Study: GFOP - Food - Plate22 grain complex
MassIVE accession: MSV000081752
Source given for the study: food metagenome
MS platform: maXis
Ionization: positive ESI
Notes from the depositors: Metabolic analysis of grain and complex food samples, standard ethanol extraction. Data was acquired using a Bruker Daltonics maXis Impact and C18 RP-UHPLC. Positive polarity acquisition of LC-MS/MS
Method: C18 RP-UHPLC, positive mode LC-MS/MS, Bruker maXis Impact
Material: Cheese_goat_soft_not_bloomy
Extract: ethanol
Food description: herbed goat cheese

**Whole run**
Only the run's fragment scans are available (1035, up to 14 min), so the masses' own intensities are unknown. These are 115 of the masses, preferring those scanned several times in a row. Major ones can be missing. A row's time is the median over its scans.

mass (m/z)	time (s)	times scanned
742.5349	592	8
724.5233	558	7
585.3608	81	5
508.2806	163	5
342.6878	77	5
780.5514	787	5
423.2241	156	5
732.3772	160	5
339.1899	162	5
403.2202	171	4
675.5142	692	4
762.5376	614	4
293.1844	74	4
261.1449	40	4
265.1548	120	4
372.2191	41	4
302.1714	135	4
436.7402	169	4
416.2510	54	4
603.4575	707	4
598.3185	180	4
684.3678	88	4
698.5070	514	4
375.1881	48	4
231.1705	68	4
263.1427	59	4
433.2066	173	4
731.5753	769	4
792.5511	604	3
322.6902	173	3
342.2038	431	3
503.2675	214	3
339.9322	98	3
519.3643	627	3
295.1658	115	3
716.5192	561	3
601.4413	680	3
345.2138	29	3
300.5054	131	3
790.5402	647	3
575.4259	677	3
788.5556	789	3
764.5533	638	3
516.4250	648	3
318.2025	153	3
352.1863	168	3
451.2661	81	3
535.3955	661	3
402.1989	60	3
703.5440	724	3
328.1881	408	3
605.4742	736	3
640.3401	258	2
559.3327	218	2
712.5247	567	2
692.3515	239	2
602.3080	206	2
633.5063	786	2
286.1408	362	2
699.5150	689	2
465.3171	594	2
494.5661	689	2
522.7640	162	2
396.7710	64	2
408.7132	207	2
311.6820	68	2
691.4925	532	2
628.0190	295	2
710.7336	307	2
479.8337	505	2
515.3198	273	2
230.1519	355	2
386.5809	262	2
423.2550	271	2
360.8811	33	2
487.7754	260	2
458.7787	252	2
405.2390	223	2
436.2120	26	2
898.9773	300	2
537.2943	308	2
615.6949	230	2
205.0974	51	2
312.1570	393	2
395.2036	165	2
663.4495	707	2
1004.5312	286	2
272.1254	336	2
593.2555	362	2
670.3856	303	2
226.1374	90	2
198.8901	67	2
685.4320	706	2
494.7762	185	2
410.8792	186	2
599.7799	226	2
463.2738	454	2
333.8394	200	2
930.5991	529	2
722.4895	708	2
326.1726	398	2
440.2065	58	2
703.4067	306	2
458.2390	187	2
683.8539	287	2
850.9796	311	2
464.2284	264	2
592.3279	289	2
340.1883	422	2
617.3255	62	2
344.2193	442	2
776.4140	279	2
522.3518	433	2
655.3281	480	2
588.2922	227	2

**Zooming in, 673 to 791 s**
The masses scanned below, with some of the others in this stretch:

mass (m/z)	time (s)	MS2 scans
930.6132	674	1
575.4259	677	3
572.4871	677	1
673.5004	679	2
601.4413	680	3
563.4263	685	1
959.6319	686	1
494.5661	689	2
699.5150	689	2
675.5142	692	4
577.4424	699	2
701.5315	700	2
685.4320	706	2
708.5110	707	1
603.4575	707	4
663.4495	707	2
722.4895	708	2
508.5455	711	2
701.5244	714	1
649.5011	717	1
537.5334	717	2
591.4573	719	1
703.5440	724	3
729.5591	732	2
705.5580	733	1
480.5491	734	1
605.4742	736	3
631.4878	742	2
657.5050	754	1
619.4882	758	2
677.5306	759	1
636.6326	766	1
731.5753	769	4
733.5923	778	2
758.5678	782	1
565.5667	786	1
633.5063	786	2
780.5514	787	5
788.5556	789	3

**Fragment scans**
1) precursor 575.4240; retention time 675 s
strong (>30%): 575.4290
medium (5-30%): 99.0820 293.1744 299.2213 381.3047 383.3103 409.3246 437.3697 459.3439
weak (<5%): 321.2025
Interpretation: Tentative composition C33H60NaO6+.
Peak assignments:
- 575.4290 C33H60NaO6+ (precursor)
- 459.3439 C27H48NaO4+
- 437.3697 C29H50NaO+
- 409.3246 C23H46NaO4+
- 383.3103 C21H44NaO4+
- 99.0820 C6H11O+

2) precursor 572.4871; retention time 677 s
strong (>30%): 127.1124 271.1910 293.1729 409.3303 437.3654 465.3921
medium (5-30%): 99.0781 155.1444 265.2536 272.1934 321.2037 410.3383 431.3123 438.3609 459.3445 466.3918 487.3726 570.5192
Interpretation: Tentative composition C33H66NO6+.

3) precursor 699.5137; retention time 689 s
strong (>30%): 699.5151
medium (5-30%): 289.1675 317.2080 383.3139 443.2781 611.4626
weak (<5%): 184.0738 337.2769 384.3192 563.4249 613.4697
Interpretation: Ranked ion formulas (unconfirmed): C36H76O10P+, score 0.08.

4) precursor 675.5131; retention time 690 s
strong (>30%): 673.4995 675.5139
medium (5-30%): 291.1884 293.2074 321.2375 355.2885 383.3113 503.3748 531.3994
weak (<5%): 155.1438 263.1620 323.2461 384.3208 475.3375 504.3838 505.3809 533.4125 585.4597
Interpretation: Tentative composition C39H72NaO7+. This scan alone may not settle the call.

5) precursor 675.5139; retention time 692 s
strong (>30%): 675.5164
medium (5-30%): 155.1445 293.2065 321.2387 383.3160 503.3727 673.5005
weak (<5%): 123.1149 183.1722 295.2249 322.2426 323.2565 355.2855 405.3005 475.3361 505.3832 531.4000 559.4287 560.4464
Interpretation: Tentative composition C39H72NaO7+. This scan alone may not settle the call. Estimated probability 0.72.
Peak assignments:
- 675.5164 C39H72NaO7+ (precursor)
- 559.4287 C33H60NaO5+
- 531.4000 C31H56NaO5+
- 503.3727 C29H52NaO5+
- 475.3361 C27H48NaO5+
- 293.2065 C16H30NaO3+
- 183.1722 C12H23O+
- 155.1445 C10H19O+

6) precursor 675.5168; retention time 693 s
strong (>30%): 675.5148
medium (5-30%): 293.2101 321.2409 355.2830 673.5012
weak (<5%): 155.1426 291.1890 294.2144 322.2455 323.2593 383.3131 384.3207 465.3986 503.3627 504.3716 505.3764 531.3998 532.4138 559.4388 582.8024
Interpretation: Tentative composition C39H72NaO7+. This scan alone may not settle the call. Estimated probability 0.72.
Peak assignments:
- 675.5148 C39H72NaO7+ (precursor)
- 559.4388 C33H60NaO5+
- 531.3998 C31H56NaO5+
- 465.3986 C29H53O4+
- 323.2593 C20H35O3+
- 155.1426 C10H19O+

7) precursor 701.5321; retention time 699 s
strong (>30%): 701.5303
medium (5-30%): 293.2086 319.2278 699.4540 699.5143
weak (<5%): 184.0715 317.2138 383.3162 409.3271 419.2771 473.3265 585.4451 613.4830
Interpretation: Tentative composition C41H74NaO7+. This scan alone may not settle the call. Estimated probability 0.80.
Peak assignments:
- 701.5303 C41H74NaO7+ (precursor)
- 585.4451 C35H62NaO5+
- 473.3265 C27H46NaO5+
- 319.2278 C20H31O3+
- 317.2138 C20H29O3+

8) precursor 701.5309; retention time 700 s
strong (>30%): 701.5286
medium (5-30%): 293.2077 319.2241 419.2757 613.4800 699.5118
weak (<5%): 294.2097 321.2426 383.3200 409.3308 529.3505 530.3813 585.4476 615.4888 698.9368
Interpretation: Tentative composition C41H74NaO7+.
Peak assignments:
- 701.5286 C41H74NaO7+ (precursor)
- 615.4888 C37H68NaO5+
- 585.4476 C35H62NaO5+
- 529.3505 C30H50NaO6+

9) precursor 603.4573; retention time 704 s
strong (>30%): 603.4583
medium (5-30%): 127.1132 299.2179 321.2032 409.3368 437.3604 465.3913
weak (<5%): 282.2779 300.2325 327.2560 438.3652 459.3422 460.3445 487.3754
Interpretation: Tentative composition C35H64NaO6+.
Peak assignments:
- 603.4583 C35H64NaO6+ (precursor)
- 487.3754 C29H52NaO4+
- 459.3422 C27H48NaO4+
- 327.2560 C19H35O4+
- 127.1132 C8H15O+

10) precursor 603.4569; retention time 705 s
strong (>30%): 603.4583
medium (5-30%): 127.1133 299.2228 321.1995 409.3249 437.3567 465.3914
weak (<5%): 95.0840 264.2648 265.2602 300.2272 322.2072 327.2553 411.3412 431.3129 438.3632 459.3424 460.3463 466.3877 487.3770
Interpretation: Tentative composition C35H64NaO6+.
Peak assignments:
- 603.4583 C35H64NaO6+ (precursor)
- 487.3770 C29H52NaO4+
- 459.3424 C27H48NaO4+
- 431.3129 C25H44NaO4+
- 411.3412 C23H48NaO4+
- 409.3249 C23H46NaO4+
- 327.2553 C19H35O4+
- 321.1995 C17H30NaO4+
- 299.2228 C17H31O4+
- 127.1133 C8H15O+

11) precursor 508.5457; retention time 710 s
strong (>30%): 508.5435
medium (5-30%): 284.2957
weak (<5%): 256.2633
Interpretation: Likely formula C34H69NO ([M+H]+, ion C34H70NO+). Estimated probability 0.79.
Peak assignments:
- 508.5435 C34H70NO+ (precursor)
- 284.2957 C18H38NO+
- 256.2633 C16H34NO+

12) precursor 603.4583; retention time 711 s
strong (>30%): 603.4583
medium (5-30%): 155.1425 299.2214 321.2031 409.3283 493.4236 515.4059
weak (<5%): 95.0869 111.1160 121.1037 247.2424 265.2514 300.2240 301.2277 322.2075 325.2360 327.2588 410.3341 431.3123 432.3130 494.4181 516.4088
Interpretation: Tentative composition C35H64NaO6+.
Peak assignments:
- 603.4583 C35H64NaO6+ (precursor)
- 431.3123 C25H44NaO4+
- 247.2424 C18H31+
- 155.1425 C10H19O+
- 111.1160 C8H15+
- 95.0869 C7H11+

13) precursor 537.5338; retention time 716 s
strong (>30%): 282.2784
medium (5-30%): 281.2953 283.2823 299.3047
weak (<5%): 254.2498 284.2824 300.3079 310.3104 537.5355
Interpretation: [M+H]+ of C34H68N2O2; a weak lead is N-[2-(hexadecanoylamino)ethyl]hexadecanamide, CCCCCCCCCCCCCCCC(=O)NCCNC(=O)CCCCCCCCCCCCCCC or something close to it. Estimated probability 0.68. Likely class: Fatty Acyls.
Peak assignments:
- 537.5355 C34H69N2O2+ (precursor)
- 299.3047 C18H39N2O+
- 282.2784 C18H36NO+
- 281.2953 C18H37N2+

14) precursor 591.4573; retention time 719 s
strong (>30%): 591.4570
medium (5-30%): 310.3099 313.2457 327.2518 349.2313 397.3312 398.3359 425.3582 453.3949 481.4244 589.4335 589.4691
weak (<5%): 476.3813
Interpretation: Tentative composition C34H64NaO6+. Estimated probability 0.50.
Peak assignments:
- 591.4570 C34H64NaO6+ (precursor)
- 349.2313 C19H34NaO4+

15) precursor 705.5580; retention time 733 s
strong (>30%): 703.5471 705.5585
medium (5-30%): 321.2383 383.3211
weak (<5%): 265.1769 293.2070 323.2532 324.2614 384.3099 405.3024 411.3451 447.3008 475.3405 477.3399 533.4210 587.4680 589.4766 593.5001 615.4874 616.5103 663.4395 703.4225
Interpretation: Ranked ion formulas (unconfirmed): C38H77N2O9+, score 0.18.

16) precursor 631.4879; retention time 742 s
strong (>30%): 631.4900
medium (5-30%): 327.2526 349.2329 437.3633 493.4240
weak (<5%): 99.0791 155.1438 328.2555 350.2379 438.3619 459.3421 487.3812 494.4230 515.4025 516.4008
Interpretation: Tentative composition C37H68NaO6+.
Peak assignments:
- 631.4900 C37H68NaO6+ (precursor)
- 515.4025 C31H56NaO4+
- 459.3421 C27H48NaO4+
- 155.1438 C10H19O+
- 99.0791 C6H11O+

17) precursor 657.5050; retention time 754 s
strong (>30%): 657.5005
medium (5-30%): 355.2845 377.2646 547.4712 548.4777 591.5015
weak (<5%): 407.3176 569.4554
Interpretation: Ranked ion formulas (unconfirmed): C41H69O6+, score 0.33.

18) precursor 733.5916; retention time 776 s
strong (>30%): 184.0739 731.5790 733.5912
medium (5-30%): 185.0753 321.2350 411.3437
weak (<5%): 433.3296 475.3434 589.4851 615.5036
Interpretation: Ranked ion formulas (unconfirmed): C40H81N2O9+, score 0.09.

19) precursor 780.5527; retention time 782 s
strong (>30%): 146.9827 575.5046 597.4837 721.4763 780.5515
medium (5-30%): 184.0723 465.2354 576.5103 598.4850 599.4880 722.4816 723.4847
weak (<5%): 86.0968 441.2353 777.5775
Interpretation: Tentatively the lipid PC 34:2 (C42H80NO8P, [M+Na]+). Estimated probability 0.61.
Peak assignments:
- 780.5515 C42H80NNaO8P+ (precursor)
- 721.4763 C39H71NaO8P+
- 465.2354 C23H39NaO6P+

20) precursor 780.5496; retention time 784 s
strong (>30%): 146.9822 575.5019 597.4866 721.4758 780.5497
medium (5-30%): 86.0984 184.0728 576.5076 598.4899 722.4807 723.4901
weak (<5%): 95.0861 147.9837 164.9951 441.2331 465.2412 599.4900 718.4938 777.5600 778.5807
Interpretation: Tentatively the lipid PC 34:2 (C42H80NO8P, [M+Na]+). Estimated probability 0.61.
Peak assignments:
- 780.5497 C42H80NNaO8P+ (precursor)
- 723.4901 C39H73NaO8P+
- 721.4758 C39H71NaO8P+

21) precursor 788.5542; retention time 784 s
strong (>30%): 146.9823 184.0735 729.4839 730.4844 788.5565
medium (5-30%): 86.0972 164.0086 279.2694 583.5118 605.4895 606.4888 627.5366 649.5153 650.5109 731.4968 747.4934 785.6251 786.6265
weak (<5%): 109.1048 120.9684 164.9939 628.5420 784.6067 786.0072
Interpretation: Tentative composition C44H80NNaO7P+. Estimated probability 0.58. Likely class: Glycerophospholipids.
Peak assignments:
- 788.5565 C44H80NNaO7P+ (precursor)
- 731.4968 C41H73NaO7P+
- 729.4839 C41H71NaO7P+
- 279.2694 C19H35O+
- 120.9684 C2H2O4P+
- 86.0972 C5H12N+

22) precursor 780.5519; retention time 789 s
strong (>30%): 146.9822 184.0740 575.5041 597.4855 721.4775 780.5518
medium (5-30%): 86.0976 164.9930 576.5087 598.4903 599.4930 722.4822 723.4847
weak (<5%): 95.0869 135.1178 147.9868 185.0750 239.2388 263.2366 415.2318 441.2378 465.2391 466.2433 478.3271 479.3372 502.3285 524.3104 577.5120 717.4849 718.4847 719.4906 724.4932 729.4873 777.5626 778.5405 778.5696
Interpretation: Tentatively the lipid PC 36:5 (C44H78NO8P, [M+H]+). Estimated probability 0.58.
Peak assignments:
- 780.5518 C44H79NO8P+ (precursor)
- 721.4775 C41H70O8P+
- 718.4847 C41H69NO7P+
- 575.5041 C37H67O4+
- 465.2391 C25H38O6P+
- 164.9930 C4H6O5P+
- 146.9822 C4H4O4P+
- 86.0976 C5H12N+

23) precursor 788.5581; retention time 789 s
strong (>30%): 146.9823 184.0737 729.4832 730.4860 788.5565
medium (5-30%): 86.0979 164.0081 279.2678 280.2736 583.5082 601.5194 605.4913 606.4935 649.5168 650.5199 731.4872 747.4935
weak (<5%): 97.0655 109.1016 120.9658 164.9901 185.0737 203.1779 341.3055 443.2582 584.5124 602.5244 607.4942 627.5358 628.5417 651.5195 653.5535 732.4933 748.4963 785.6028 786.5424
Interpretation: Tentative composition C44H80NNaO7P+. Estimated probability 0.58. Likely class: Glycerophospholipids.
Peak assignments:
- 788.5565 C44H80NNaO7P+ (precursor)
- 729.4832 C41H71NaO7P+
- 164.0081 C2H8NNaO4P+
- 86.0979 C5H12N+

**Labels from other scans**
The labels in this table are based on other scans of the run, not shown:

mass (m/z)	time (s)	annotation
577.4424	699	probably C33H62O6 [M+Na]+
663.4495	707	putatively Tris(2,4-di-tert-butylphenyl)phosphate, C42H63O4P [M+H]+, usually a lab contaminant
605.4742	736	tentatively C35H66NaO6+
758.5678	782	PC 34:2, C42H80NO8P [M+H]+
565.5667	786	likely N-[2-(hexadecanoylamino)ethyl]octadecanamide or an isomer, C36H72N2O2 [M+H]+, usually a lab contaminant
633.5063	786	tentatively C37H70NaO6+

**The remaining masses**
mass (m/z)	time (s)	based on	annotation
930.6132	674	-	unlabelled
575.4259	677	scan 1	tentatively C33H60NaO6+
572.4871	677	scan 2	tentatively C33H66NO6+
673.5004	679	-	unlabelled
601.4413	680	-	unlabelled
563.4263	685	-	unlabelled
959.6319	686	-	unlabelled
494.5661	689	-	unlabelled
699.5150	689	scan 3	unlabelled
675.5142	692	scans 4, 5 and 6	tentatively C39H72NaO7+
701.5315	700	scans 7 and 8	tentatively C41H74NaO7+
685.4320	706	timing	probably [M+Na]+ of the molecule that gives 663.4495 (putatively Tris(2,4-di-tert-butylphenyl)phosphate), usually a lab contaminant
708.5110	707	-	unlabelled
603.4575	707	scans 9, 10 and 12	tentatively C35H64NaO6+
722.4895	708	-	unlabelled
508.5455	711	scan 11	probably C34H69NO [M+H]+
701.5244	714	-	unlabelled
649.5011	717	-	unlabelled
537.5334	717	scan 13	tentatively N-[2-(hexadecanoylamino)ethyl]hexadecanamide or an isomer, C34H68N2O2 [M+H]+, usually a lab contaminant
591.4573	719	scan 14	tentatively C34H64NaO6+
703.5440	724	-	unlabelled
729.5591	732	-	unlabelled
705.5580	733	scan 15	unlabelled
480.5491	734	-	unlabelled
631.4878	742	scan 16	tentatively C37H68NaO6+
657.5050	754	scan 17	unlabelled
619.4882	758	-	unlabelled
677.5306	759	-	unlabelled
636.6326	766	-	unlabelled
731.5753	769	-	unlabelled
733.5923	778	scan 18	unlabelled
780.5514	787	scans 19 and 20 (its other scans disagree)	tentatively PC 34:2, C42H80NO8P [M+Na]+
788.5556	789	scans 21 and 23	tentatively C44H80NNaO7P+

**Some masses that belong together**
- At 707 s, 2 masses probably come from one molecule, putatively Tris(2,4-di-tert-butylphenyl)phosphate (C42H63O4P), usually a lab contaminant: 663.4495 [M+H]+ and 685.4320 [M+Na]+.